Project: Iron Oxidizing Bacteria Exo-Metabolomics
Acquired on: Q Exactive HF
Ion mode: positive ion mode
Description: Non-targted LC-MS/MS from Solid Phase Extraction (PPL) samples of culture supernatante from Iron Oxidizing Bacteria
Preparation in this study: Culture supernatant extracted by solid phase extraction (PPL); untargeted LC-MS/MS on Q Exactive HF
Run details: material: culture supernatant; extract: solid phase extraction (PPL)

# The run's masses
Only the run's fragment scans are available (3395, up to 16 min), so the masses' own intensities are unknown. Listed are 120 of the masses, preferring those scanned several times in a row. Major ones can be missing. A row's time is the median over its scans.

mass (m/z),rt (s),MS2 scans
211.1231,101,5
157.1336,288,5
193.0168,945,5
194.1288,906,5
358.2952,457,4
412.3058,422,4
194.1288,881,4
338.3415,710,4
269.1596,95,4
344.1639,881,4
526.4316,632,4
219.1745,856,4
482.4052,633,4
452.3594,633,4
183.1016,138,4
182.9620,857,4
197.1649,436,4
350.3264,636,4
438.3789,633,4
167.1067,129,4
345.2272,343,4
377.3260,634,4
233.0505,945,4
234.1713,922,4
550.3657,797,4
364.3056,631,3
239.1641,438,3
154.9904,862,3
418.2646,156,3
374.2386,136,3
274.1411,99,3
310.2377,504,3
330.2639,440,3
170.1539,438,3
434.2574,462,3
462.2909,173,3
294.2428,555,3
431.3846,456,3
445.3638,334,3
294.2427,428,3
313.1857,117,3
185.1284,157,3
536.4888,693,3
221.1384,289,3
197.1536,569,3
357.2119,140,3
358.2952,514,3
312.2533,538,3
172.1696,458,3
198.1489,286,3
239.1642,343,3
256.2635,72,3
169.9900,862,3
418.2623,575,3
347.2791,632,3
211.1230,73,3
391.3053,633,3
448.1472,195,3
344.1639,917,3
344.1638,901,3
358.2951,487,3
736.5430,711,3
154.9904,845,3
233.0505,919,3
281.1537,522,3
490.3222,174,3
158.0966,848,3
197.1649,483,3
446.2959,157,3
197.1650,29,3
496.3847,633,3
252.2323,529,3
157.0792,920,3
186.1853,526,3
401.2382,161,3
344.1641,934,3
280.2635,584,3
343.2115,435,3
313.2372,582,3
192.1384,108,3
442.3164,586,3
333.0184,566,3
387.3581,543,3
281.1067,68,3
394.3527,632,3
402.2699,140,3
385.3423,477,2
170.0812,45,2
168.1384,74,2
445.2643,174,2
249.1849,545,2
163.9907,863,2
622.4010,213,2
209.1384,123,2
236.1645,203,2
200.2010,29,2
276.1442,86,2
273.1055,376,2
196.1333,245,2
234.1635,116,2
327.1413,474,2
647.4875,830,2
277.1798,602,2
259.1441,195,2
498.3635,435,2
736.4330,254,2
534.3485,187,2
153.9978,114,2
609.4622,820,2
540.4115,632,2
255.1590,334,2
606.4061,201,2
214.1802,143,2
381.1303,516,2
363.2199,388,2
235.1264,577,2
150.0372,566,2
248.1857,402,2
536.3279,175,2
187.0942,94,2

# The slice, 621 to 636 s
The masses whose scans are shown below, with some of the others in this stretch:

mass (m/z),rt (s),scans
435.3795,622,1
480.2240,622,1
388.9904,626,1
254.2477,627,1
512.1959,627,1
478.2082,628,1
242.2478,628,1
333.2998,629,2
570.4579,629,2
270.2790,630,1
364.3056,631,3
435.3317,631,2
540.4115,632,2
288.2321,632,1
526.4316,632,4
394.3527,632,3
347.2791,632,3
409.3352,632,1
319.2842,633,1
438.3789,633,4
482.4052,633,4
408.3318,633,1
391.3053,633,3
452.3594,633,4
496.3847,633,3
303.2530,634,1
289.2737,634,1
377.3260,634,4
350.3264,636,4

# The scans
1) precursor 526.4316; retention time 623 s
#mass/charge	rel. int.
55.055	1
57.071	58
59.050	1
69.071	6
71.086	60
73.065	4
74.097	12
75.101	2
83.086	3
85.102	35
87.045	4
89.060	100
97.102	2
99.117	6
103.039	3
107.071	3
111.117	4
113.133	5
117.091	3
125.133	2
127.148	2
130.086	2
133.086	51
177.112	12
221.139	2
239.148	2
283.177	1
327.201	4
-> [M+NH4]+ of C27H56O8; a weak lead is CCCCCCCCCCCCCOCCOCCOCCOCCOCCOCCOCCO or something close to it.
Peak assignments:
  113.133: C8H17+
  99.117: C7H15+
  87.045: C4H7O2+
  85.102: C6H13+
  73.065: C4H9O+
  71.086: C5H11+
  69.071: C5H9+
  57.071: C4H9+

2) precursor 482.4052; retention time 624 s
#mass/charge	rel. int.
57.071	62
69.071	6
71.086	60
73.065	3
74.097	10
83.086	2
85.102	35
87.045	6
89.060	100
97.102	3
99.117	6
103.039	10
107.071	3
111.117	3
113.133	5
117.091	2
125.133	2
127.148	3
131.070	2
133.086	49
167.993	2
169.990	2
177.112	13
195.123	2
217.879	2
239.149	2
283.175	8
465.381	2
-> C25H56NO7+; most likely C25H52O7 as [M+NH4]+. No structure assigned. Class: Organooxygen compounds.
Peak assignments:
  113.133: C8H17+
  103.039: C4H7O3+
  99.117: C7H15+
  87.045: C4H7O2+
  85.102: C6H13+
  71.086: C5H11+
  69.071: C5H9+
  57.071: C4H9+

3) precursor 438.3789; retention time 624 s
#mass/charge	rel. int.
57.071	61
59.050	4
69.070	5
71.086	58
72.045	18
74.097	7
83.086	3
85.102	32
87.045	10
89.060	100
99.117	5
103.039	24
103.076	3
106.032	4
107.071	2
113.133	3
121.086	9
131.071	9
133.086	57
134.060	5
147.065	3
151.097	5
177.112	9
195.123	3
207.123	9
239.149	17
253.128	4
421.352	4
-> C23H52NO6+; most likely C23H48O6 as [M+NH4]+. No structure assigned. Class: Organooxygen compounds.
Peak assignments:
  239.149: C10H23O6+ loss of C13H29N
  207.123: C9H19O5+
  151.097: C6H15O4+
  131.071: C6H11O3+
  121.086: C5H13O3+
  103.039: C4H7O3+
  99.117: C7H15+
  87.045: C4H7O2+
  85.102: C6H13+
  71.086: C5H11+
  69.070: C5H9+
  59.050: C3H7O+
  57.071: C4H9+

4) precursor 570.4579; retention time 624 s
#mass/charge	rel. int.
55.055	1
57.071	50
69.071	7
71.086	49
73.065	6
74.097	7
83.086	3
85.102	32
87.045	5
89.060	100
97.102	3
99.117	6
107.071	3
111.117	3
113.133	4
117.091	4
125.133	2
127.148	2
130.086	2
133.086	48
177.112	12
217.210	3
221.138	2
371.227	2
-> [M+NH4]+ of C29H60O9; a weak lead is CCCCCCCCCCCCCOCCOCCOCCOCCOCCOCCOCCOCCO or something close to it. Class: Organooxygen compounds.
Peak assignments:
  177.112: C8H17O4+
  133.086: C6H13O3+
  117.091: C6H13O2+
  99.117: C7H15+
  89.060: C4H9O2+
  87.045: C4H7O2+
  85.102: C6H13+
  73.065: C4H9O+
  71.086: C5H11+
  69.071: C5H9+
  57.071: C4H9+
Chance of each structure for C29H60O9 [M+NH4]+:
  CCCCCCCCCCCCCOCCOCCOCCOCCOCCOCCOCCOCCO: 0.41
  CC(C)CCCCCCCCCCOCCOCCOCCOCCOCCOCCOCCOCCO: 0.10
  not listed: 0.49

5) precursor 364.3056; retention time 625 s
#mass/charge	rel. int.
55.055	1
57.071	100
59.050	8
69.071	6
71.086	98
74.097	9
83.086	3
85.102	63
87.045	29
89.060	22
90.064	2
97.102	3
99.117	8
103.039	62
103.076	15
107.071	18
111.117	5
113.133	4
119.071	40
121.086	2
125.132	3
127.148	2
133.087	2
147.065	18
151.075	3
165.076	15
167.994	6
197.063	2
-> C19H42NO5+; most likely C19H38O5 as [M+NH4]+. No structure assigned.
Peak assignments:
  165.076: C6H13O5+ loss of C13H29N
  147.065: C6H11O4+
  119.071: C5H11O3+
  113.133: C8H17+
  111.117: C8H15+
  107.071: C4H11O3+
  103.076: C5H11O2+
  103.039: C4H7O3+
  99.117: C7H15+
  87.045: C4H7O2+
  85.102: C6H13+
  71.086: C5H11+
  69.071: C5H9+
  59.050: C3H7O+
  57.071: C4H9+
Chance of each structure for C19H38O5 [M+NH4]+:
  2-[2-(2-tridecoxyethoxy)ethoxy]acetic acid, CCCCCCCCCCCCCOCCOCCOCC(=O)O: 0.36
  not listed: 0.64

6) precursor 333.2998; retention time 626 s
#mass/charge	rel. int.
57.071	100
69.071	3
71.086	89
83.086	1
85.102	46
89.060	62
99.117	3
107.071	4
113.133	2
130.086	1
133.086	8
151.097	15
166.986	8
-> [M+H]+ of C19H40O4; a weak lead is 2-[2-(2-tridecoxyethoxy)ethoxy]ethanol, CCCCCCCCCCCCCOCCOCCOCCO or something close to it. Class: Organooxygen compounds.
Peak assignments:
  151.097: C6H15O4+ loss of C13H26
  85.102: C6H13+
  71.086: C5H11+
  57.071: C4H9+

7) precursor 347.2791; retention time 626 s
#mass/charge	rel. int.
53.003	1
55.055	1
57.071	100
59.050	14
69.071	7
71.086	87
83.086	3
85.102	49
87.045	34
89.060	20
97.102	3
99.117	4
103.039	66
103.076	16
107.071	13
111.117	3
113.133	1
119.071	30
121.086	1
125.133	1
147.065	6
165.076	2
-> Elutes with scan 5, and the two masses fit one molecule, C19H38O5, as [M+NH4]+ there and [M+H]+ here. That would make the ion C19H39O5+.
Peak assignments:
  147.065: C6H11O4+
  119.071: C5H11O3+
  107.071: C4H11O3+
  103.076: C5H11O2+
  103.039: C4H7O3+
  99.117: C7H15+
  87.045: C4H7O2+
  85.102: C6H13+
  71.086: C5H11+
  69.071: C5H9+
  59.050: C3H7O+
  57.071: C4H9+
Chance of each structure for C19H38O5 [M+H]+:
  2-[2-(2-tridecoxyethoxy)ethoxy]acetic acid, CCCCCCCCCCCCCOCCOCCOCC(=O)O: 0.48
  not listed: 0.52

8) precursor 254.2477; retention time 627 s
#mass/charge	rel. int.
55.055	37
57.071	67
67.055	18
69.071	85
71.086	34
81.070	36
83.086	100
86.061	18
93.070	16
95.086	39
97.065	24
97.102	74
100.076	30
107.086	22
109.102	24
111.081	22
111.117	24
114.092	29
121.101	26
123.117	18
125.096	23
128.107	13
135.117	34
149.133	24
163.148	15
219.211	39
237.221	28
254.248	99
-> C16H32NO+; most likely C16H31NO as [M+H]+. No structure assigned. Class: Fatty Acyls.
Peak assignments:
  254.248: C16H32NO+ precursor
  237.221: C16H29O+ loss of NH3
  219.211: C16H27+ loss of H2O + NH3
  135.117: C10H15+
  128.107: C7H14NO+ loss of C9H18
  125.096: C8H13O+ loss of C8H19N
  123.117: C9H15+ loss of C7H17NO
  121.101: C9H13+
  114.092: C6H12NO+ loss of C10H20
  111.117: C8H15+ loss of C8H17NO
  111.081: C7H11O+ loss of C9H21N
  109.102: C8H13+ loss of C8H19NO
  107.086: C8H11+
  100.076: C5H10NO+ loss of C11H22
  97.102: C7H13+ loss of C9H19NO
  97.065: C6H9O+ loss of C10H23N
  95.086: C7H11+ loss of C9H21NO
  93.070: C7H9+
  86.061: C4H8NO+ loss of C12H24
  83.086: C6H11+ loss of C10H21NO
  81.070: C6H9+ loss of C10H23NO
  71.086: C5H11+ loss of C11H21NO
  69.071: C5H9+ loss of C11H23NO
  67.055: C5H7+ loss of C11H25NO
  57.071: C4H9+ loss of C12H23NO
  55.055: C4H7+ loss of C12H25NO

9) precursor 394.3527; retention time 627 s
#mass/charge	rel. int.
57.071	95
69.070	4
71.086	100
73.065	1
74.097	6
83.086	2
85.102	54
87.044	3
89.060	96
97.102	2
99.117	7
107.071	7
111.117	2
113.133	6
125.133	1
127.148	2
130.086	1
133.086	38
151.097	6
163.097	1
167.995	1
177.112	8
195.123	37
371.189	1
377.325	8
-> C21H48NO5+; most likely C21H44O5 as [M+NH4]+. No structure assigned. Class: Organooxygen compounds.
Peak assignments:
  195.123: C8H19O5+ loss of C13H29N
  151.097: C6H15O4+
  113.133: C8H17+
  107.071: C4H11O3+
  99.117: C7H15+
  85.102: C6H13+
  71.086: C5H11+
  69.070: C5H9+
  57.071: C4H9+

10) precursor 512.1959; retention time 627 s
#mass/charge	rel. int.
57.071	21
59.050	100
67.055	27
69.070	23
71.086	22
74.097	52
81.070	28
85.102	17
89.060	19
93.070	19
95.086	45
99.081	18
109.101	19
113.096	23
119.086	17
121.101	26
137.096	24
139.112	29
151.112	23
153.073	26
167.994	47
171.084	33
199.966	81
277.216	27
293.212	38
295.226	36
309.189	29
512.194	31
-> By mass alone: 151.112 C10H15O+, 139.112 C9H15O+, 137.096 C9H13O+, 121.101 C9H13+, 119.086 C9H11+, 113.096 C7H13O+, 109.101 C8H13+, 99.081 C6H11O+, 95.086 C7H11+, 93.070 C7H9+, 89.060 C4H9O2+, 85.102 C6H13+, 81.070 C6H9+, 74.097 C4H12N+, 69.070 C5H9+, 67.055 C5H7+. Commonly read as 89.060 (polyethylene glycol unit), though other structures fit.

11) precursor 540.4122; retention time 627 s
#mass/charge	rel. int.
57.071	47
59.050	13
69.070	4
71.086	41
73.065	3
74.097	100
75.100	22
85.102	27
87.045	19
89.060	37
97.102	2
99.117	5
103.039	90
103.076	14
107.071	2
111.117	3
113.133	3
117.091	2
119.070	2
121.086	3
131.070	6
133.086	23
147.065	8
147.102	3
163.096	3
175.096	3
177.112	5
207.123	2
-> Best ion formula, uncertain: C27H58NO9+.
Peak assignments:
  177.112: C8H17O4+
  147.065: C6H11O4+
  133.086: C6H13O3+
  131.070: C6H11O3+
  103.076: C5H11O2+
  103.039: C4H7O3+
  99.117: C7H15+
  89.060: C4H9O2+
  87.045: C4H7O2+
  85.102: C6H13+
  71.086: C5H11+
  59.050: C3H7O+
  57.071: C4H9+

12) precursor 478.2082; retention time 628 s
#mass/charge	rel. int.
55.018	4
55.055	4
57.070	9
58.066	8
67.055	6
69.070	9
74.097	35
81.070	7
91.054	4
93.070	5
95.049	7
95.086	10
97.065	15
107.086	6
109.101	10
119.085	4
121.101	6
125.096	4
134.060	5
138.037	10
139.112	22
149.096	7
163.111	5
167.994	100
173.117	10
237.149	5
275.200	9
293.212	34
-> By mass alone: 139.112 C9H15O+, 134.060 C8H8NO+, 121.101 C9H13+, 109.101 C8H13+, 107.086 C8H11+, 97.065 C6H9O+, 95.086 C7H11+, 95.049 C6H7O+, 81.070 C6H9+, 74.097 C4H12N+, 69.070 C5H9+, 67.055 C5H7+, 58.066 C3H8N+, 57.070 C4H9+. Ranked ion formulas (unconfirmed): C24H32NO9+, score 0.27.

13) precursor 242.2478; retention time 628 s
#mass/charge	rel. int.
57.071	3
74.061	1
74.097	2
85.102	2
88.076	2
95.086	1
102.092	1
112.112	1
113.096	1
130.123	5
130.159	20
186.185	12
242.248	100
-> C15H32NO+; most likely C15H31NO as [M+H]+. No structure assigned. Class: Fatty Acyls.
Peak assignments:
  242.248: C15H32NO+ precursor
  186.185: C11H24NO+ loss of C4H8
  130.159: C8H20N+ loss of C7H12O
  130.123: C7H16NO+ loss of C8H16
  113.096: C7H13O+ loss of C8H19N
  112.112: C7H14N+ loss of C8H18O
  88.076: C4H10NO+ loss of C11H22
  85.102: C6H13+ loss of C9H19NO
  74.097: C4H12N+ loss of C11H20O
  57.071: C4H9+ loss of C11H23NO

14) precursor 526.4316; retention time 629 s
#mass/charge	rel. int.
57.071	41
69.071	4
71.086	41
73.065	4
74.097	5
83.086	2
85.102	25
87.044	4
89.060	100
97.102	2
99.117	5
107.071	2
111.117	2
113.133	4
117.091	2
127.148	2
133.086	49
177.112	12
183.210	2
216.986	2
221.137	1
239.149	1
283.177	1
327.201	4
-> [M+NH4]+ of C27H56O8; a weak lead is CCCCCCCCCCCCCOCCOCCOCCOCCOCCOCCOCCO or something close to it. Class: Organooxygen compounds.
Peak assignments:
  99.117: C7H15+
  85.102: C6H13+
  71.086: C5H11+
  57.071: C4H9+

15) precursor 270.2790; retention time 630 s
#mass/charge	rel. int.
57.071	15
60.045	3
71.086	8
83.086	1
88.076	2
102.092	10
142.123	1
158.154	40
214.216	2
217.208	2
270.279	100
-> C17H36NO+; most likely C17H35NO as [M+H]+. No structure assigned.
Peak assignments:
  270.279: C17H36NO+ precursor
  214.216: C13H28NO+ loss of C4H8
  158.154: C9H20NO+ loss of C8H16
  102.092: C5H12NO+ loss of C12H24
  88.076: C4H10NO+ loss of C13H26
  71.086: C5H11+ loss of C12H25NO
  60.045: C2H6NO+
  57.071: C4H9+
Chance of each structure for C17H35NO [M+H]+:
  N-(2-ethylhexyl)-3,5,5-trimethylhexanamide, CCCCC(CC)CNC(=O)CC(C)CC(C)(C)C: 0.15
  CCCCCCCCNC(=O)CC(C)CC(C)(C)C (in silico): 0.03
  not listed: 0.82

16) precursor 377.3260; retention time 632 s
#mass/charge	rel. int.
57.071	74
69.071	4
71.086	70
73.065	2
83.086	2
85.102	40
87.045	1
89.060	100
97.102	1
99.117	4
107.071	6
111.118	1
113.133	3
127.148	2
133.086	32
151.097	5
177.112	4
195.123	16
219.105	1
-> Appears at about the same time as scan 9, and together they fit one molecule, C21H44O5, as [M+NH4]+ there and [M+H]+ here. [M+H]+ of C21H44O5; a weak lead is 2-[2-[2-(2-tridecoxyethoxy)ethoxy]ethoxy]ethanol, CCCCCCCCCCCCCOCCOCCOCCOCCO or something close to it. Class: Organooxygen compounds.
Peak assignments:
  195.123: C8H19O5+ loss of C13H26
  151.097: C6H15O4+
  107.071: C4H11O3+
  99.117: C7H15+
  85.102: C6H13+
  71.086: C5H11+
  57.071: C4H9+

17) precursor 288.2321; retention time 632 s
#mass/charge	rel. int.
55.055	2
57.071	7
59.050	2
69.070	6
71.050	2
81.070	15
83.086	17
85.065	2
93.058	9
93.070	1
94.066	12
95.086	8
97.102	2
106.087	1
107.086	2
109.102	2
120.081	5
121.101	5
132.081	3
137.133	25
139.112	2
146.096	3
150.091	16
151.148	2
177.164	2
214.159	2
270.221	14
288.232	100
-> Ion formula C19H30NO+; adduct and structure open. Class: Prenol lipids.
Peak assignments:
  288.232: C19H30NO+ precursor
  270.221: C19H28N+ loss of H2O
  214.159: C15H20N+ loss of C4H10O
  177.164: C13H21+ loss of C6H9NO
  151.148: C11H19+ loss of C8H11NO
  150.091: C9H12NO+ loss of C10H18
  146.096: C10H12N+ loss of C9H18O
  139.112: C9H15O+ loss of C10H15N
  137.133: C10H17+ loss of C9H13NO
  132.081: C9H10N+ loss of C10H20O
  121.101: C9H13+ loss of C10H17NO
  120.081: C8H10N+ loss of C11H20O
  109.102: C8H13+ loss of C11H17NO
  107.086: C8H11+ loss of C11H19NO
  97.102: C7H13+ loss of C12H17NO
  95.086: C7H11+ loss of C12H19NO
  94.066: C6H8N+ loss of C13H22O
  93.070: C7H9+ loss of C12H21NO
  93.058: C6H7N+•
  85.065: C5H9O+
  83.086: C6H11+
  81.070: C6H9+
  71.050: C4H7O+
  69.070: C5H9+
  59.050: C3H7O+
  57.071: C4H9+
  55.055: C4H7+

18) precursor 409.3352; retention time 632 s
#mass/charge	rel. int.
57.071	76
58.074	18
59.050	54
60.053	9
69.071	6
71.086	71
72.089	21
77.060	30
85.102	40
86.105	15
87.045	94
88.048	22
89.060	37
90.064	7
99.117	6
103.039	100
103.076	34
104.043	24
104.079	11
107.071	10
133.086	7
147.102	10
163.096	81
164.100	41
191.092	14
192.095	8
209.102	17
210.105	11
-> C21H46NO6+; most likely C21H42O6 as [M+NH4]+. No structure assigned. What was isolated is the M+1 isotope of that ion.

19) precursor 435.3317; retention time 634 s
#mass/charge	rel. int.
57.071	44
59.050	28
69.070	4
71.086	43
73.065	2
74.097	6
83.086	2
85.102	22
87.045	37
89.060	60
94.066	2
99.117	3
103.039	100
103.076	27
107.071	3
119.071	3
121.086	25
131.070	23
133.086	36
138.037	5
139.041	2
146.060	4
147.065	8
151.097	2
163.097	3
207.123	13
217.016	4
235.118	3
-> C23H47O7+; most likely C23H46O7 as [M+H]+. No structure assigned.
Peak assignments:
  207.123: C9H19O5+
  147.065: C6H11O4+
  133.086: C6H13O3+
  131.070: C6H11O3+
  121.086: C5H13O3+
  103.076: C5H11O2+
  103.039: C4H7O3+
  89.060: C4H9O2+
  87.045: C4H7O2+
  85.102: C6H13+
  71.086: C5H11+
  69.070: C5H9+
  59.050: C3H7O+
  57.071: C4H9+
Chance of each structure for C23H46O7 [M+H]+:
  CCCCCCCCCCCCCOC(=O)COCCOCCOCCOCCO: 0.26
  CCCCCCCCCCCCCOCCOCCOCCOCCOCC(=O)O: 0.07
  not listed: 0.67

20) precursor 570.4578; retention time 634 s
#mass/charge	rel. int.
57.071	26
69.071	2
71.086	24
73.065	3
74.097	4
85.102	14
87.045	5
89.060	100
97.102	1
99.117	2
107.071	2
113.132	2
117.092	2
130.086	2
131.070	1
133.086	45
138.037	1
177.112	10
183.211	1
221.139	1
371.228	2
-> [M+NH4]+ of C29H60O9; a weak lead is CCCCCCCCCCCCCOCCOCCOCCOCCOCCOCCOCCOCCO or something close to it.
Peak assignments:
  177.112: C8H17O4+
  133.086: C6H13O3+
  89.060: C4H9O2+
  87.045: C4H7O2+
  85.102: C6H13+
  71.086: C5H11+
  57.071: C4H9+
Chance of each structure for C29H60O9 [M+NH4]+:
  CCCCCCCCCCCCCOCCOCCOCCOCCOCCOCCOCCOCCO: 0.41
  CC(C)CCCCCCCCCCOCCOCCOCCOCCOCCOCCOCCOCCO: 0.10
  not listed: 0.49

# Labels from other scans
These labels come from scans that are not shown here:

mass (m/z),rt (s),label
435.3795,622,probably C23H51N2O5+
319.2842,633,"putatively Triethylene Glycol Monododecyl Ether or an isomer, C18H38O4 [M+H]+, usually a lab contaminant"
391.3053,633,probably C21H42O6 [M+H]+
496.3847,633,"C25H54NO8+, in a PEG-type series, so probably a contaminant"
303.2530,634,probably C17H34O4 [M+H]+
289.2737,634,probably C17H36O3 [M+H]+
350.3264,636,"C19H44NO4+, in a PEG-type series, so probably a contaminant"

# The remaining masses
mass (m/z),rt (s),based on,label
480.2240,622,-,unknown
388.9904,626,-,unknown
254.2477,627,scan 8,probably C16H31NO [M+H]+
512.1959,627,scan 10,unknown
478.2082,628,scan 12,unknown
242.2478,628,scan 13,probably C15H31NO [M+H]+
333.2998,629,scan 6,"tentatively 2-[2-(2-tridecoxyethoxy)ethoxy]ethanol or an isomer, C19H40O4 [M+H]+, usually a lab contaminant"
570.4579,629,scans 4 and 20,"tentatively CCCCCCCCCCCCCOCCOCCOCCOCCOCCOCCOCCOCCO or an isomer, C29H60O9 [M+NH4]+, usually a lab contaminant"
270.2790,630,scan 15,probably C17H35NO [M+H]+
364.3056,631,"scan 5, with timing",probably [M+NH4]+ of the molecule that gives 347.2791 (C19H38O5)
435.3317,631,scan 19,probably C23H46O7 [M+H]+
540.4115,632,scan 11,"tentatively C27H58NO9+, in a PEG-type series, so probably a contaminant"
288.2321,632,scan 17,C19H30NO+
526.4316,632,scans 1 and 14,"tentatively CCCCCCCCCCCCCOCCOCCOCCOCCOCCOCCOCCO or an isomer, C27H56O8 [M+NH4]+, usually a lab contaminant"
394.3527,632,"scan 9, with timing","probably [M+NH4]+ of the molecule that gives 377.3260 (C21H44O5), usually a lab contaminant"
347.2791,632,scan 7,probably C19H38O5 [M+H]+
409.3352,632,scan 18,perhaps an isotope peak of C21H46NO6+
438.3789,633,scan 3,"probably C23H48O6 [M+NH4]+, in a PEG-type series, so probably a contaminant"
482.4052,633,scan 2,"probably C25H52O7 [M+NH4]+, in a PEG-type series, so probably a contaminant"
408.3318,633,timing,probably [M+NH4]+ of the molecule that gives 391.3053 (C21H42O6)
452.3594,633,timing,probably [M+NH4]+ of the molecule that gives 435.3317 (C23H46O7)
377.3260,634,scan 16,"tentatively 2-[2-[2-(2-tridecoxyethoxy)ethoxy]ethoxy]ethanol or an isomer, C21H44O5 [M+H]+, usually a lab contaminant"

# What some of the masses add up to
- At 631 s, 2 masses probably come from one molecule, C23H46O7: 435.3317 [M+H]+ and 452.3594 [M+NH4]+.
- At 632 s, 2 masses probably come from one molecule, C19H38O5: 347.2791 [M+H]+ and 364.3056 [M+NH4]+.
- At 633 s, 2 masses probably come from one molecule, C21H42O6: 391.3053 [M+H]+ and 408.3318 [M+NH4]+.
- At 634 s, 2 masses probably come from one molecule, tentatively 2-[2-[2-(2-tridecoxyethoxy)ethoxy]ethoxy]ethanol or an isomer (C21H44O5), usually a lab contaminant: 377.3260 [M+H]+ and 394.3527 [M+NH4]+.